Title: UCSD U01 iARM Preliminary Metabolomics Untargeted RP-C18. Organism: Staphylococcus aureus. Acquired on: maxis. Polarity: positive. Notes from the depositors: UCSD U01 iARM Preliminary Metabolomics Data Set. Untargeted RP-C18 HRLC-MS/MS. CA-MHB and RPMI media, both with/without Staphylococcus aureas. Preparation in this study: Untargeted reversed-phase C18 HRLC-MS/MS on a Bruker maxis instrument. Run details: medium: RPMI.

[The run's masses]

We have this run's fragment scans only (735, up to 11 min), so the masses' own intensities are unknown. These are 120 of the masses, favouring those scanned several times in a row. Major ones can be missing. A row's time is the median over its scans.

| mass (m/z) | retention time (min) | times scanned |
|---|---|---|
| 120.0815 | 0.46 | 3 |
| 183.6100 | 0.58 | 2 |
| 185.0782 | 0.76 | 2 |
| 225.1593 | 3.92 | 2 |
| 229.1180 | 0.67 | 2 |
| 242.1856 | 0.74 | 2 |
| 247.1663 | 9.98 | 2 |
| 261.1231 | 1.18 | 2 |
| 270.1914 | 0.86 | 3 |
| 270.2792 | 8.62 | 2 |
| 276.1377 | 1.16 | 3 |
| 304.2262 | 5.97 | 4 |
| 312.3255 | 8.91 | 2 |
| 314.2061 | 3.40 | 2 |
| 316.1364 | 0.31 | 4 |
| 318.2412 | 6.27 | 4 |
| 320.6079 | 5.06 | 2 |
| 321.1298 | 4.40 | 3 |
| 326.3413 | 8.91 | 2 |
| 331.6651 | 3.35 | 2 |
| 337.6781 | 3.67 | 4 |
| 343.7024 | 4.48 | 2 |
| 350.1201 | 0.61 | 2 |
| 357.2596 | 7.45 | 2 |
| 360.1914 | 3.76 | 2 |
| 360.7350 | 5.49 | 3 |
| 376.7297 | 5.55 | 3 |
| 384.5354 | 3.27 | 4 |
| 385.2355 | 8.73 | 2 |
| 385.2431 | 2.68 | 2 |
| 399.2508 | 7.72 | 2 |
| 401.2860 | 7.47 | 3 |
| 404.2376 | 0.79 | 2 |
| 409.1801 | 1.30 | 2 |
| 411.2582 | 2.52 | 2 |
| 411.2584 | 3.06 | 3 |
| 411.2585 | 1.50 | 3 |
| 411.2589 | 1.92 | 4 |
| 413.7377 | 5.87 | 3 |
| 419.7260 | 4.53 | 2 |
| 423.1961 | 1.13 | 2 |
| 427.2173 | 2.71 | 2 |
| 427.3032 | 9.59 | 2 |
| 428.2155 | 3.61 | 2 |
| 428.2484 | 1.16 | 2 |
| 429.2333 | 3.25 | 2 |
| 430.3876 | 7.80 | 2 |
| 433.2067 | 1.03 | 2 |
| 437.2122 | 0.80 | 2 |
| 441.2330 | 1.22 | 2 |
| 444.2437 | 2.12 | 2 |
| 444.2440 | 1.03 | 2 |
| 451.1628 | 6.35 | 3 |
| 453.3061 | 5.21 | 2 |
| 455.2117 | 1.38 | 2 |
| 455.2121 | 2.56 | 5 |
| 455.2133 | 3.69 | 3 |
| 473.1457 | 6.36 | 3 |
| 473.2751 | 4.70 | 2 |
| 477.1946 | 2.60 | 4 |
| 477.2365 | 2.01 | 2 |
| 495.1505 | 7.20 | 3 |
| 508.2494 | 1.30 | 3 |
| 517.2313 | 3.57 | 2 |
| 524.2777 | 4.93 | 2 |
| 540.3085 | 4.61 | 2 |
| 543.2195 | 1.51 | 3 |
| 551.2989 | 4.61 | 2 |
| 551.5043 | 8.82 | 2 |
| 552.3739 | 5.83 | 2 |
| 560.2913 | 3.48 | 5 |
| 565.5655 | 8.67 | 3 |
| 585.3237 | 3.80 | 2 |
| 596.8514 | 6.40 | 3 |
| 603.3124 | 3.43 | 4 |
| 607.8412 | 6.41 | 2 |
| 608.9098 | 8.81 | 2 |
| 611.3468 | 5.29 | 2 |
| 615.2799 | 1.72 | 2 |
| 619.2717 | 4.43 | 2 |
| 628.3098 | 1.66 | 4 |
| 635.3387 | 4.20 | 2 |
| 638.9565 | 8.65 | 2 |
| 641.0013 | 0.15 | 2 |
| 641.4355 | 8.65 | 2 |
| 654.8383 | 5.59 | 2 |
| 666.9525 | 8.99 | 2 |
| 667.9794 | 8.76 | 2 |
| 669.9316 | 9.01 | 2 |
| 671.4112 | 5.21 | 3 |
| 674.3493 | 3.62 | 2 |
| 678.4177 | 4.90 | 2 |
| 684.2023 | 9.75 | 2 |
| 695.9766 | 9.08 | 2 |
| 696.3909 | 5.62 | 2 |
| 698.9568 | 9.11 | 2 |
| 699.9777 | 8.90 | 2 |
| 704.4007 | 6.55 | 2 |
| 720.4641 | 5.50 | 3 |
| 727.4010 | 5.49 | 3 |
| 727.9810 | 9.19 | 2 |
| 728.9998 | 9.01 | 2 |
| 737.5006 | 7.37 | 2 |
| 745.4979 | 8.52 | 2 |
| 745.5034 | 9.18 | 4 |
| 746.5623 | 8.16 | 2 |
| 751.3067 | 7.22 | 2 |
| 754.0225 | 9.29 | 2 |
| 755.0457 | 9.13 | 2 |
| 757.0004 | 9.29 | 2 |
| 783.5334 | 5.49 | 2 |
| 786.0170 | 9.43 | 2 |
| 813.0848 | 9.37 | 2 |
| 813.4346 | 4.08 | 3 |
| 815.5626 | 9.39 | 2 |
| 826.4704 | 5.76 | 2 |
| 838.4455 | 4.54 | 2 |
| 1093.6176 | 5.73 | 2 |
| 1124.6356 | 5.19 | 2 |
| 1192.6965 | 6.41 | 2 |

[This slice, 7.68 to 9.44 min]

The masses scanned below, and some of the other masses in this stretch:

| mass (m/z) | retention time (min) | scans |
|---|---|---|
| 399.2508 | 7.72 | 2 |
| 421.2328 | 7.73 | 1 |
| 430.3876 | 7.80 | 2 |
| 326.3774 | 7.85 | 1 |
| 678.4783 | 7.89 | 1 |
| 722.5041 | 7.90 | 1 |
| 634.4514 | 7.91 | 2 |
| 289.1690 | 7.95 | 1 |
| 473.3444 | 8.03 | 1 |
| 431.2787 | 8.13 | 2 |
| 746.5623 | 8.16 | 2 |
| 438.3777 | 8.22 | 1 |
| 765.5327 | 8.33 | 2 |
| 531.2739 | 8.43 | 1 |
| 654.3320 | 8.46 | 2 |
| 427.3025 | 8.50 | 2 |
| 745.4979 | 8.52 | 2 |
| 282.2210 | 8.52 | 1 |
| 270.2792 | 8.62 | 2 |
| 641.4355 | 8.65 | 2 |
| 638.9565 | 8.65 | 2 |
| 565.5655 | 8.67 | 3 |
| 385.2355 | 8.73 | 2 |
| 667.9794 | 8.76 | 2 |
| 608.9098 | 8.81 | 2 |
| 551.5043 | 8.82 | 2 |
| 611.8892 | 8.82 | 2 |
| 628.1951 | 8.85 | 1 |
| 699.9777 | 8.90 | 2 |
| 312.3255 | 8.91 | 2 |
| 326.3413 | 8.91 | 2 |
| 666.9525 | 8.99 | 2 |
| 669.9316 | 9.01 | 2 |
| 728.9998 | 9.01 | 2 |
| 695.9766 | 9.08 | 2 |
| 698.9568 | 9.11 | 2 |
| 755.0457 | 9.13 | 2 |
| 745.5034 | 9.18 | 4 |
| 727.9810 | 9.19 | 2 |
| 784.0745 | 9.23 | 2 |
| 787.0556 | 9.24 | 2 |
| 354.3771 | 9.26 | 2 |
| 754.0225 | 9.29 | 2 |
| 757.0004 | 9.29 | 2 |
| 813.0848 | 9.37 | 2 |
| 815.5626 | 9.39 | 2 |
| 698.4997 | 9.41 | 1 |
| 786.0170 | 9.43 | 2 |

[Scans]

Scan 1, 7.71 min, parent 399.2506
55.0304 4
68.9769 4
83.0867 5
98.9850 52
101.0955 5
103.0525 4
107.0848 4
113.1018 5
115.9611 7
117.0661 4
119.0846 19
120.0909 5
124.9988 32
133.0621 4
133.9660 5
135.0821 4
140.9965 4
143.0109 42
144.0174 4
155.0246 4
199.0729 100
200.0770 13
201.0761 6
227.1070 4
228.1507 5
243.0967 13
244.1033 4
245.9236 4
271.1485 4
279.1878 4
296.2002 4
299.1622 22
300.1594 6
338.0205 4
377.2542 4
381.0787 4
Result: [M+H]+ of C18H39O7P. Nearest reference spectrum Tri(butoxyethyl)phosphate, CCCCOCCOP(=O)(OCCOCCCC)OCCOCCCC; the fit is partial, so an isomer is as likely. Compound class: Organic phosphoric acids and derivatives.
Peak formulas, by exact mass:
  124.9988: C2H6O4P+
  143.0109: C2H8O5P+
  199.0729: C6H16O5P+
  299.1622: C12H28O6P+

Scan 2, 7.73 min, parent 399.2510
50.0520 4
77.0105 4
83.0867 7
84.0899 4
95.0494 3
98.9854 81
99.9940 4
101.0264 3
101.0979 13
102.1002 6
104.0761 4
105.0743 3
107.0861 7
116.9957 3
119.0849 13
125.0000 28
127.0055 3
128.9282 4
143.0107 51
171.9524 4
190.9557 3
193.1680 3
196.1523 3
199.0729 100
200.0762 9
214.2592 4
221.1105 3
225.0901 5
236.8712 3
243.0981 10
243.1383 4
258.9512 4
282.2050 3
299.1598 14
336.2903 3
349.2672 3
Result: Likely Tri(butoxyethyl)phosphate, CCCCOCCOP(=O)(OCCOCCCC)OCCOCCCC (C18H39O7P, [M+H]+). A better scan would help confirm this.
Candidates for C18H39O7P [M+H]+, with the chance of each:
  73% Tri(butoxyethyl)phosphate, CCCCOCCOP(=O)(OCCOCCCC)OCCOCCCC
  5% tris[1-(2-methylpropoxy)ethyl] phosphate, CC(C)COC(C)OP(=O)(OC(C)OCC(C)C)OC(C)OCC(C)C
  4% tris[2-(2-methylpropoxy)ethyl] phosphate, CC(C)COCCOP(=O)(OCCOCC(C)C)OCCOCC(C)C
  18% none of these
Peak formulas, by exact mass:
  83.0867: C6H11+
  98.9854: H4O4P+
  101.0979: C6H13O+ from *CCOCCCC
  107.0861: C8H11+
  119.0849: C9H11+
  125.0000: C2H6O4P+
  143.0107: C2H8O5P+
  199.0729: C6H16O5P+
  225.0901: C8H18O5P+
  243.0981: C8H20O6P+
  299.1598: C12H28O6P+ from *OP(=O)(OCCOCCCC)OCCOCCCC

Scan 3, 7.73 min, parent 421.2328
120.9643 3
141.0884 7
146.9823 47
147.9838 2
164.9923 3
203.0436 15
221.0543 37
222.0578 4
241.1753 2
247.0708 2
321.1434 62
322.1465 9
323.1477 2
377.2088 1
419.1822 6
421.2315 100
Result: Elutes with scan 2, and the two masses fit one molecule, C18H39O7P, as [M+H]+ there and [M+Na]+ here. The ion is then C18H39NaO7P+.
Peak formulas, by exact mass:
  141.0884: C6H14NaO2+
  146.9823: C2H5NaO4P+
  164.9923: C2H7NaO5P+
  203.0436: C6H13NaO4P+
  321.1434: C12H27NaO6P+
  421.2315: C18H39NaO7P+ (precursor)

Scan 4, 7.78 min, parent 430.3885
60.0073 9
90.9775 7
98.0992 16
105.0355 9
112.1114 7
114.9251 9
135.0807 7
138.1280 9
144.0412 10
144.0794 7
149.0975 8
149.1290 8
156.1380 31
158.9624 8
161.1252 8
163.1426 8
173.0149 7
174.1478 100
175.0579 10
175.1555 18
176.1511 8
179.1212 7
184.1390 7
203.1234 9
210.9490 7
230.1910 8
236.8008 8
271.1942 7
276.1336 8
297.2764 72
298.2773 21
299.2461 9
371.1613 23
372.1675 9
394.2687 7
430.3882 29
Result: Best ion formula, uncertain: C25H52NO4+. A better scan would help confirm this.
Candidates, with the chance of each:
  43% bis(2-hydroxyethyl)-methyl-(2-octadecanoyloxyethyl)azanium, CCCCCCCCCCCCCCCCCC(=O)OCC[N+](C)(CCO)CCO as [M]+
  3% 2-(2-prop-2-enoxyethoxy)ethyl octadecanoate, C=CCOCCOCCOC(=O)CCCCCCCCCCCCCCCCC as [M+NH4]+
  54% none of these
Peak formulas, by exact mass:
  60.0073: CH2NO2+
  105.0355: C7H5O+
  112.1114: C7H14N+
  135.0807: C9H11O+
  138.1280: C9H16N+
  149.0975: C10H13O+
  156.1380: C9H18NO+
  174.1478: C9H20NO2+
  230.1910: C16H24N+
  430.3882: C25H52NO4+ (precursor)

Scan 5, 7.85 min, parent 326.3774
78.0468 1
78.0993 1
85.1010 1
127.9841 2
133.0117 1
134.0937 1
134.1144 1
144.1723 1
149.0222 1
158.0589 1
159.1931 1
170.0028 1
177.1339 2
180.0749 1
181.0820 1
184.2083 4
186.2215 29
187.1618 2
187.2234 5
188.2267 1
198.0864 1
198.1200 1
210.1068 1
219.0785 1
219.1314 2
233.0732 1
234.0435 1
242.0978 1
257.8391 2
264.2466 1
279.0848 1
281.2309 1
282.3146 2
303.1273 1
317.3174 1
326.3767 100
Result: [M]+ of C22H48N; a weak lead is Didecyl-dimethylammonium, CCCCCCCCCC[N+](C)(C)CCCCCCCCCC or something close to it. Likely class: Organonitrogen compounds.
Peak formulas, by exact mass:
  85.1010: C6H13+
  184.2083: C12H26N+
  186.2215: C12H28N+
  282.3146: C19H40N+ (loss of C3H8)
  326.3767: C22H48N+ (precursor)

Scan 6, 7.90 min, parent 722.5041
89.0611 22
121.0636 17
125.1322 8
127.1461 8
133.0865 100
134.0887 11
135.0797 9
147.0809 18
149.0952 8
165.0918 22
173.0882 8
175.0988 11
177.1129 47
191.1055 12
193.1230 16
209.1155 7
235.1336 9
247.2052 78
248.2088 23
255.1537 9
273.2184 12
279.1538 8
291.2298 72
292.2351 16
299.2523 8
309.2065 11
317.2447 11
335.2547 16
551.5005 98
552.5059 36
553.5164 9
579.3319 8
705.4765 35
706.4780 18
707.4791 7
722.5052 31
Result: Ion formula C37H72NO12+; adduct and structure open.
Peak formulas, by exact mass:
  89.0611: C4H9O2+
  121.0636: C8H9O+
  125.1322: C9H17+
  133.0865: C6H13O3+
  135.0797: C9H11O+
  147.0809: C10H11O+
  149.0952: C10H13O+
  165.0918: C10H13O2+
  175.0988: C8H15O4+
  177.1129: C8H17O4+
  191.1055: C12H15O2+
  193.1230: C12H17O2+
  235.1336: C14H19O3+
  247.2052: C17H27O+
  291.2298: C19H31O2+
  309.2065: C18H29O4+
  551.5005: C35H67O4+
  553.5164: C35H69O4+
  705.4765: C37H69O12+ (loss of NH3)
  706.4780: C36H68NO12+ (loss of CH4)
  722.5052: C37H72NO12+ (precursor)

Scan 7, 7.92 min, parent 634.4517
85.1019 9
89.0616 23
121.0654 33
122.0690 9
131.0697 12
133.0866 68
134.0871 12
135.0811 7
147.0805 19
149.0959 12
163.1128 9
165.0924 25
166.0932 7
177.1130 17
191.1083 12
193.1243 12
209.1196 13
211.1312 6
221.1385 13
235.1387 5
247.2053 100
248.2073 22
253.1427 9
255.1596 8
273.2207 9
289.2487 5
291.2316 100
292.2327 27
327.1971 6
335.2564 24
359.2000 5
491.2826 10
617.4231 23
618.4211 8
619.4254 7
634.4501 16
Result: [M+NH4]+ of C33H60O10. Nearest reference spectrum Nonoxynol-9, CCCCCCCCCc1ccc(OCCOCCOCCOCCOCCOCCOCCOCCOCCO)cc1; the fit is partial, so an isomer is as likely. Belongs to Benzenoids > Phenol ethers.
Peak formulas, by exact mass:
  85.1019: C6H13+
  89.0616: C4H9O2+
  121.0654: C8H9O+
  131.0697: C6H11O3+
  133.0866: C6H13O3+
  135.0811: C9H11O+
  147.0805: C10H11O+
  149.0959: C10H13O+
  163.1128: C11H15O+
  165.0924: C10H13O2+
  177.1130: C8H17O4+
  191.1083: C12H15O2+
  193.1243: C12H17O2+
  209.1196: C12H17O3+
  211.1312: C12H19O3+
  221.1385: C10H21O5+
  247.2053: C17H27O+
  273.2207: C19H29O+
  291.2316: C19H31O2+
  335.2564: C21H35O3+
  491.2826: C24H43O10+
  617.4231: C33H61O10+ (loss of NH3)
  634.4501: C33H64NO10+ (precursor)

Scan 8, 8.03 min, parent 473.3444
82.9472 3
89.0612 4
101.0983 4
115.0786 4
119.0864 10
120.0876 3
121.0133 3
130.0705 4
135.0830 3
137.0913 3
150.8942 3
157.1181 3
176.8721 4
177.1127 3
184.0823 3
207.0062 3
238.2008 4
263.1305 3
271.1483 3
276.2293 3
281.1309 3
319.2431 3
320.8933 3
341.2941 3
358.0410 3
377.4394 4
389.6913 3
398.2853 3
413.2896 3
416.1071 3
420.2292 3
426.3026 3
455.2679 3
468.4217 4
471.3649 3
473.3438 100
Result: Fragments with one fitting formula: 119.0864 C9H11+, 101.0983 C6H13O+, 89.0612 C4H9O2+. Commonly read as 89.0612 (polyethylene glycol unit), though other structures fit. No confident formula. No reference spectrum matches.

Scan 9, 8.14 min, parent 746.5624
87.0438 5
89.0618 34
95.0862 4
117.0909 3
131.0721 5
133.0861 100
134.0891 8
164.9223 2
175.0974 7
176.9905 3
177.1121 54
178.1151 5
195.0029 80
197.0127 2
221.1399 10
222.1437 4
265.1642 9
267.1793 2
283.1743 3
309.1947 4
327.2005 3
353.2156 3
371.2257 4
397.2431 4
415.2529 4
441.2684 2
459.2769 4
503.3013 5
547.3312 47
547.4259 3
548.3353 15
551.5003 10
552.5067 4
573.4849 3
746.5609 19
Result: Best ion formula, uncertain: C37H80NO13+.
Peak formulas, by exact mass:
  87.0438: C4H7O2+
  89.0618: C4H9O2+
  131.0721: C6H11O3+
  133.0861: C6H13O3+
  175.0974: C8H15O4+
  177.1121: C8H17O4+
  221.1399: C10H21O5+
  265.1642: C12H25O6+
  459.2769: C20H43O11+
  547.3312: C24H51O13+
  551.5003: C35H67O4+
  746.5609: C37H80NO13+ (precursor)

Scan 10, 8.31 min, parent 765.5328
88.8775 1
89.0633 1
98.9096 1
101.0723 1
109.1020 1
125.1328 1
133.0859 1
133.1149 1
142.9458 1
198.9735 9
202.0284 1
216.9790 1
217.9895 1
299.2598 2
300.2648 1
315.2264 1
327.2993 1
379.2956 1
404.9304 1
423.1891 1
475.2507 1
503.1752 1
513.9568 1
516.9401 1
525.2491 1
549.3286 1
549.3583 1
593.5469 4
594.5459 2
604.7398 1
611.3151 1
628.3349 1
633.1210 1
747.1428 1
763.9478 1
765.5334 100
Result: Best ion formula, uncertain: C38H78NaO13+. Another ion of the same compound would help confirm this.
Peak formulas, by exact mass:
  109.1020: C8H13+
  125.1328: C9H17+
  133.0859: C6H13O3+
  299.2598: C18H35O3+
  423.1891: C16H32NaO11+
  525.2491: C21H42NaO13+
  549.3286: C25H50NaO11+
  549.3583: C26H54NaO10+
  765.5334: C38H78NaO13+ (precursor)

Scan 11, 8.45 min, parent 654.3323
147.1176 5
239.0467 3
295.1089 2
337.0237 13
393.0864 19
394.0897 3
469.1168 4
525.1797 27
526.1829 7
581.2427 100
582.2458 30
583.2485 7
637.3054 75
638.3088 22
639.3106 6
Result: Neutral losses: NH3 to 637.3054. Candidate ion formulas, none certain: C42H44N3O4+, score 0.17. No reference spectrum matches.

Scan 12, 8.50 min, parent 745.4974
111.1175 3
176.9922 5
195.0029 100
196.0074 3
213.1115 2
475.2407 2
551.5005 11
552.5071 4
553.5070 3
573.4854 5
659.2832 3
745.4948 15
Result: Likely formula C38H75O10P ([M+Na]+, ion C38H75NaO10P+). Likely class: Glycerophospholipids.
Peak formulas, by exact mass:
  176.9922: C3H7NaO5P+
  195.0029: C3H9NaO6P+
  745.4948: C38H75NaO10P+ (precursor)

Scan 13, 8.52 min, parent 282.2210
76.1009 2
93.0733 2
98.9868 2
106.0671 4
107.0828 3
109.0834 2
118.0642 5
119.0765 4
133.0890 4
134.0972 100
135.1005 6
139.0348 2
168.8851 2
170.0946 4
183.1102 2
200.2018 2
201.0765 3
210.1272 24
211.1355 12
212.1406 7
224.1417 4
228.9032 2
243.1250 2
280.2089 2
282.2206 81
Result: Ion formula C20H28N+; adduct and structure open.
Candidates for C20H27N [M+H]+, with the chance of each:
  26% N-phenyl-4-(2,4,4-trimethylpentan-2-yl)aniline, CC(C)(C)CC(C)(C)c1ccc(Nc2ccccc2)cc1
  74% none of these
Peak formulas, by exact mass:
  118.0642: C8H8N+
  134.0972: C9H12N+
  210.1272: C15H16N+ (loss of C5H12)
  224.1417: C16H18N+ (loss of C4H10)
  282.2206: C20H28N+ (precursor)

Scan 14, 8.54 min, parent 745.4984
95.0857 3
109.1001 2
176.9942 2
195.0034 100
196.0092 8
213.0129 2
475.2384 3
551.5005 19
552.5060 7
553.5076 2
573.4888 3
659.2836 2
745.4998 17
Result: Likely formula C38H75O10P ([M+Na]+, ion C38H75NaO10P+).
Peak formulas, by exact mass:
  195.0034: C3H9NaO6P+
  745.4998: C38H75NaO10P+ (precursor)

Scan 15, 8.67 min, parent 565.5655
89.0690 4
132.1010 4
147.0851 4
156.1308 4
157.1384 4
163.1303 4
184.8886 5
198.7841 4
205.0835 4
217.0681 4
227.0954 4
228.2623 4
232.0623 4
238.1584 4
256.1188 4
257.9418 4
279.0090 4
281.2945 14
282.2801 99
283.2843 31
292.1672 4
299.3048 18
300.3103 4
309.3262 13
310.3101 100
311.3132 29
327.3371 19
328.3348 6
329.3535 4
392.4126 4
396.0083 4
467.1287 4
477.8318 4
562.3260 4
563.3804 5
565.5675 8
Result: Likely N-[2-(hexadecanoylamino)ethyl]octadecanamide, CCCCCCCCCCCCCCCCCC(=O)NCCNC(=O)CCCCCCCCCCCCCCC or a close isomer (C36H72N2O2, [M+H]+). Likely class: Fatty Acyls.
Peak formulas, by exact mass:
  132.1010: C6H14NO2+
  281.2945: C18H37N2+
  282.2801: C18H36NO+
  299.3048: C18H39N2O+
  309.3262: C20H41N2+
  310.3101: C20H40NO+
  327.3371: C20H43N2O+
  565.5675: C36H73N2O2+ (precursor)

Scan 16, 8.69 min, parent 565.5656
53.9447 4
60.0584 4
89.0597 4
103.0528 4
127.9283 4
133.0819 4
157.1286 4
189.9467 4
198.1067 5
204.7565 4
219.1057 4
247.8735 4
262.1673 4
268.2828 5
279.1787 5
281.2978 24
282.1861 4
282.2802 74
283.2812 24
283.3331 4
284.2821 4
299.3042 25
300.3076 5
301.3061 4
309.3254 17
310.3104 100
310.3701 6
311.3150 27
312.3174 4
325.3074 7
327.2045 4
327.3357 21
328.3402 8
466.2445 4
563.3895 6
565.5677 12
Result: Likely N-[2-(hexadecanoylamino)ethyl]octadecanamide, CCCCCCCCCCCCCCCCCC(=O)NCCNC(=O)CCCCCCCCCCCCCCC or a close isomer (C36H72N2O2, [M+H]+). Likely class: Fatty Acyls.
Peak formulas, by exact mass:
  281.2978: C18H37N2+
  282.2802: C18H36NO+
  299.3042: C18H39N2O+
  309.3254: C20H41N2+
  310.3104: C20H40NO+
  327.3357: C20H43N2O+
  565.5677: C36H73N2O2+ (precursor)

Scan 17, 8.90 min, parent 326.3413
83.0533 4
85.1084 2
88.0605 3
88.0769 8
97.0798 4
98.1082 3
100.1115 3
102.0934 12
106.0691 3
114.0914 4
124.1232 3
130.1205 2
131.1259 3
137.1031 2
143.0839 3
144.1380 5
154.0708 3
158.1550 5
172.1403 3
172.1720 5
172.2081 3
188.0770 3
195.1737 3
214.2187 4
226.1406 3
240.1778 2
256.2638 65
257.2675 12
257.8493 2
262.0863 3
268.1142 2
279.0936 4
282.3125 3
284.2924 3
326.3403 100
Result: Likely formula C21H43NO ([M+H]+, ion C21H44NO+). Likely class: Fatty Acyls.
Candidates for C21H43NO [M+H]+, with the chance of each:
  16% amylamine-C16:0, CCCCCCCCCCCCCCCC(=O)NCCCCC
  10% N-(3-methylbutyl)hexadecanamide, CCCCCCCCCCCCCCCC(=O)NCCC(C)C
  6% CCCCCCCCCCCCCCCC(=O)NCC(C)CC (in silico)
  68% none of these
Peak formulas, by exact mass:
  88.0769: C4H10NO+
  100.1115: C6H14N+
  102.0934: C5H12NO+
  114.0914: C6H12NO+
  144.1380: C8H18NO+
  158.1550: C9H20NO+
  172.1720: C10H22NO+
  172.2081: C11H26N+
  214.2187: C13H28NO+
  256.2638: C16H34NO+ (loss of C5H10)
  326.3403: C21H44NO+ (precursor)

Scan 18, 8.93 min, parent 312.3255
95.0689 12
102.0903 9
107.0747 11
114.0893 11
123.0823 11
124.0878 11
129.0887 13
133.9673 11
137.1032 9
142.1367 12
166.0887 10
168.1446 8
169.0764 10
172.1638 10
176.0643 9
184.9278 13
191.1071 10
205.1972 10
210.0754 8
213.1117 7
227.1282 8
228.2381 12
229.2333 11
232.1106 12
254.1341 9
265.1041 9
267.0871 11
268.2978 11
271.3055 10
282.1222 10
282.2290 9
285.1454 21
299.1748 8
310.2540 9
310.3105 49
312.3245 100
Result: Best ion formula, uncertain: C20H42NO+. A better scan would help confirm this.

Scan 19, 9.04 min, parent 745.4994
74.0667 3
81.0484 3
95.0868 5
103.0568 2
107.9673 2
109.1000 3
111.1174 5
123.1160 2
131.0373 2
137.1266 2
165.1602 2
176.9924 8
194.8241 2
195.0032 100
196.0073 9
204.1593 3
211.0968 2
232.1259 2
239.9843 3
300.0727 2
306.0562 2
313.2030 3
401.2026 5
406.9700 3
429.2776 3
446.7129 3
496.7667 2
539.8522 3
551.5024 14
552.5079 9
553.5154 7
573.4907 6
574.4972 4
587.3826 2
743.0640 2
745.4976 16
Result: [M+Na]+ of C38H75O10P. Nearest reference: PG 32:0; the fit is partial. Only the total of carbons and double bonds is known. Class: phosphatidylglycerol (or its isomer BMP).
Peak formulas, by exact mass:
  95.0868: C7H11+
  176.9924: C3H7NaO5P+
  195.0032: C3H9NaO6P+
  745.4976: C38H75NaO10P+ (precursor)

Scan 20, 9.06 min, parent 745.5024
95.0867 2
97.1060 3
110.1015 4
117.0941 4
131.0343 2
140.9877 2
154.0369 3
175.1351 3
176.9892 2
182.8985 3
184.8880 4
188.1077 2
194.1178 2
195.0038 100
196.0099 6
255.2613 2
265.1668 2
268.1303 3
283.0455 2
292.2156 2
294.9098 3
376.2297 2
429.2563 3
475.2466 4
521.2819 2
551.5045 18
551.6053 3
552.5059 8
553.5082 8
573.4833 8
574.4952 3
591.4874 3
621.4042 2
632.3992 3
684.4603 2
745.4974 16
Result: Best ion formula, uncertain: C38H75NaO10P+.

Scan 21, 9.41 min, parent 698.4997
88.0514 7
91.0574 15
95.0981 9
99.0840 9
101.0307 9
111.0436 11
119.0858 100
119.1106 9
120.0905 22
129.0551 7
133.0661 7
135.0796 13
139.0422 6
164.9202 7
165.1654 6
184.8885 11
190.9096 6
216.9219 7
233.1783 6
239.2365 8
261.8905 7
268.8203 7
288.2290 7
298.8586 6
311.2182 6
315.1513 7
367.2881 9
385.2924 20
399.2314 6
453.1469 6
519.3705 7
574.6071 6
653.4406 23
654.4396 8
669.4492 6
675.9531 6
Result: Neutral losses: C2H7N to 653.4406. Fragments with one fitting formula: 165.1654 C12H21+. No confident formula. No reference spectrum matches.

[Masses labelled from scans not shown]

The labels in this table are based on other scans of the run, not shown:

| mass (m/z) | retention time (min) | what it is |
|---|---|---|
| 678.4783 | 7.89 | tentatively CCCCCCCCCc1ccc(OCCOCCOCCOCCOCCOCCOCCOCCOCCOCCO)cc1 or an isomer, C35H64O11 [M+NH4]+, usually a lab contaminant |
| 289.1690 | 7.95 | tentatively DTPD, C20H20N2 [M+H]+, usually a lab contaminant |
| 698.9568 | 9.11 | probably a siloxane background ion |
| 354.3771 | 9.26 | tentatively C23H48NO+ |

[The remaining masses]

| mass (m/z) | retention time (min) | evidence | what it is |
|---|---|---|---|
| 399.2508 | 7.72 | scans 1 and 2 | likely Tri(butoxyethyl)phosphate, C18H39O7P [M+H]+, usually a lab contaminant |
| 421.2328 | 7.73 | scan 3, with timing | probably [M+Na]+ of the molecule that gives 399.2508 (likely Tri(butoxyethyl)phosphate), usually a lab contaminant |
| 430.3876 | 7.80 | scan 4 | tentatively C25H52NO4+ |
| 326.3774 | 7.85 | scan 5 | tentatively Didecyl-dimethylammonium or an isomer, C22H48N [M]+, usually a lab contaminant |
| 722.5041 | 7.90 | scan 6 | C37H72NO12+, in a PEG-type series, so probably a contaminant |
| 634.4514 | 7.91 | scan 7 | tentatively Nonoxynol-9 or an isomer, C33H60O10 [M+NH4]+, usually a lab contaminant |
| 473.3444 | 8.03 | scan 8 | unassigned |
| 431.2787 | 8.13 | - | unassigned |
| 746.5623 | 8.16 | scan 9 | tentatively C37H80NO13+ |
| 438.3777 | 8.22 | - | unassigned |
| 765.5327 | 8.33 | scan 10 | tentatively C38H78NaO13+ |
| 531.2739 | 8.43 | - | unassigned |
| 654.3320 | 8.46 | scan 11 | unassigned |
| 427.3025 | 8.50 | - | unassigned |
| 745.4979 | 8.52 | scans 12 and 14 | probably C38H75O10P [M+Na]+ |
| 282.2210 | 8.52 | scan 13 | C20H28N+ |
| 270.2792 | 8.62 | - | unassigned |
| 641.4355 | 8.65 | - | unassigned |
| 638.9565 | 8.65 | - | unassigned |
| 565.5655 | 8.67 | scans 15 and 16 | likely N-[2-(hexadecanoylamino)ethyl]octadecanamide or an isomer, C36H72N2O2 [M+H]+, usually a lab contaminant |
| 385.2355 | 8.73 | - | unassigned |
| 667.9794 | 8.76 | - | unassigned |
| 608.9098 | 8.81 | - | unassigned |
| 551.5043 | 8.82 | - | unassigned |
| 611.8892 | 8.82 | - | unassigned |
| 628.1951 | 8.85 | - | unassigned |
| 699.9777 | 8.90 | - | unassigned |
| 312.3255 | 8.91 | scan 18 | tentatively C20H42NO+ |
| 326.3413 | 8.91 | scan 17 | probably C21H43NO [M+H]+ |
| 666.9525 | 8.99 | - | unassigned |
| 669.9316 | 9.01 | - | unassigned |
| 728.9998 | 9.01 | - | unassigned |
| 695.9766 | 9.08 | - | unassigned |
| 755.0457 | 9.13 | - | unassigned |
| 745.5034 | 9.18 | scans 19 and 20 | tentatively PG 32:0 or an isomer, C38H75O10P [M+Na]+ |
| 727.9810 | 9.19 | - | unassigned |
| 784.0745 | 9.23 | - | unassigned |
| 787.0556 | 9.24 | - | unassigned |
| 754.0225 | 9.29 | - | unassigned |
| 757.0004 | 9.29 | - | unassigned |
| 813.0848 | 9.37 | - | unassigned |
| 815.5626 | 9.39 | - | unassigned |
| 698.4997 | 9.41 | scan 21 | unassigned |
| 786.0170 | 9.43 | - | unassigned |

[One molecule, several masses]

- At 7.72 min, 2 masses probably come from one molecule, likely Tri(butoxyethyl)phosphate (C18H39O7P), usually a lab contaminant: 399.2508 [M+H]+ and 421.2328 [M+Na]+.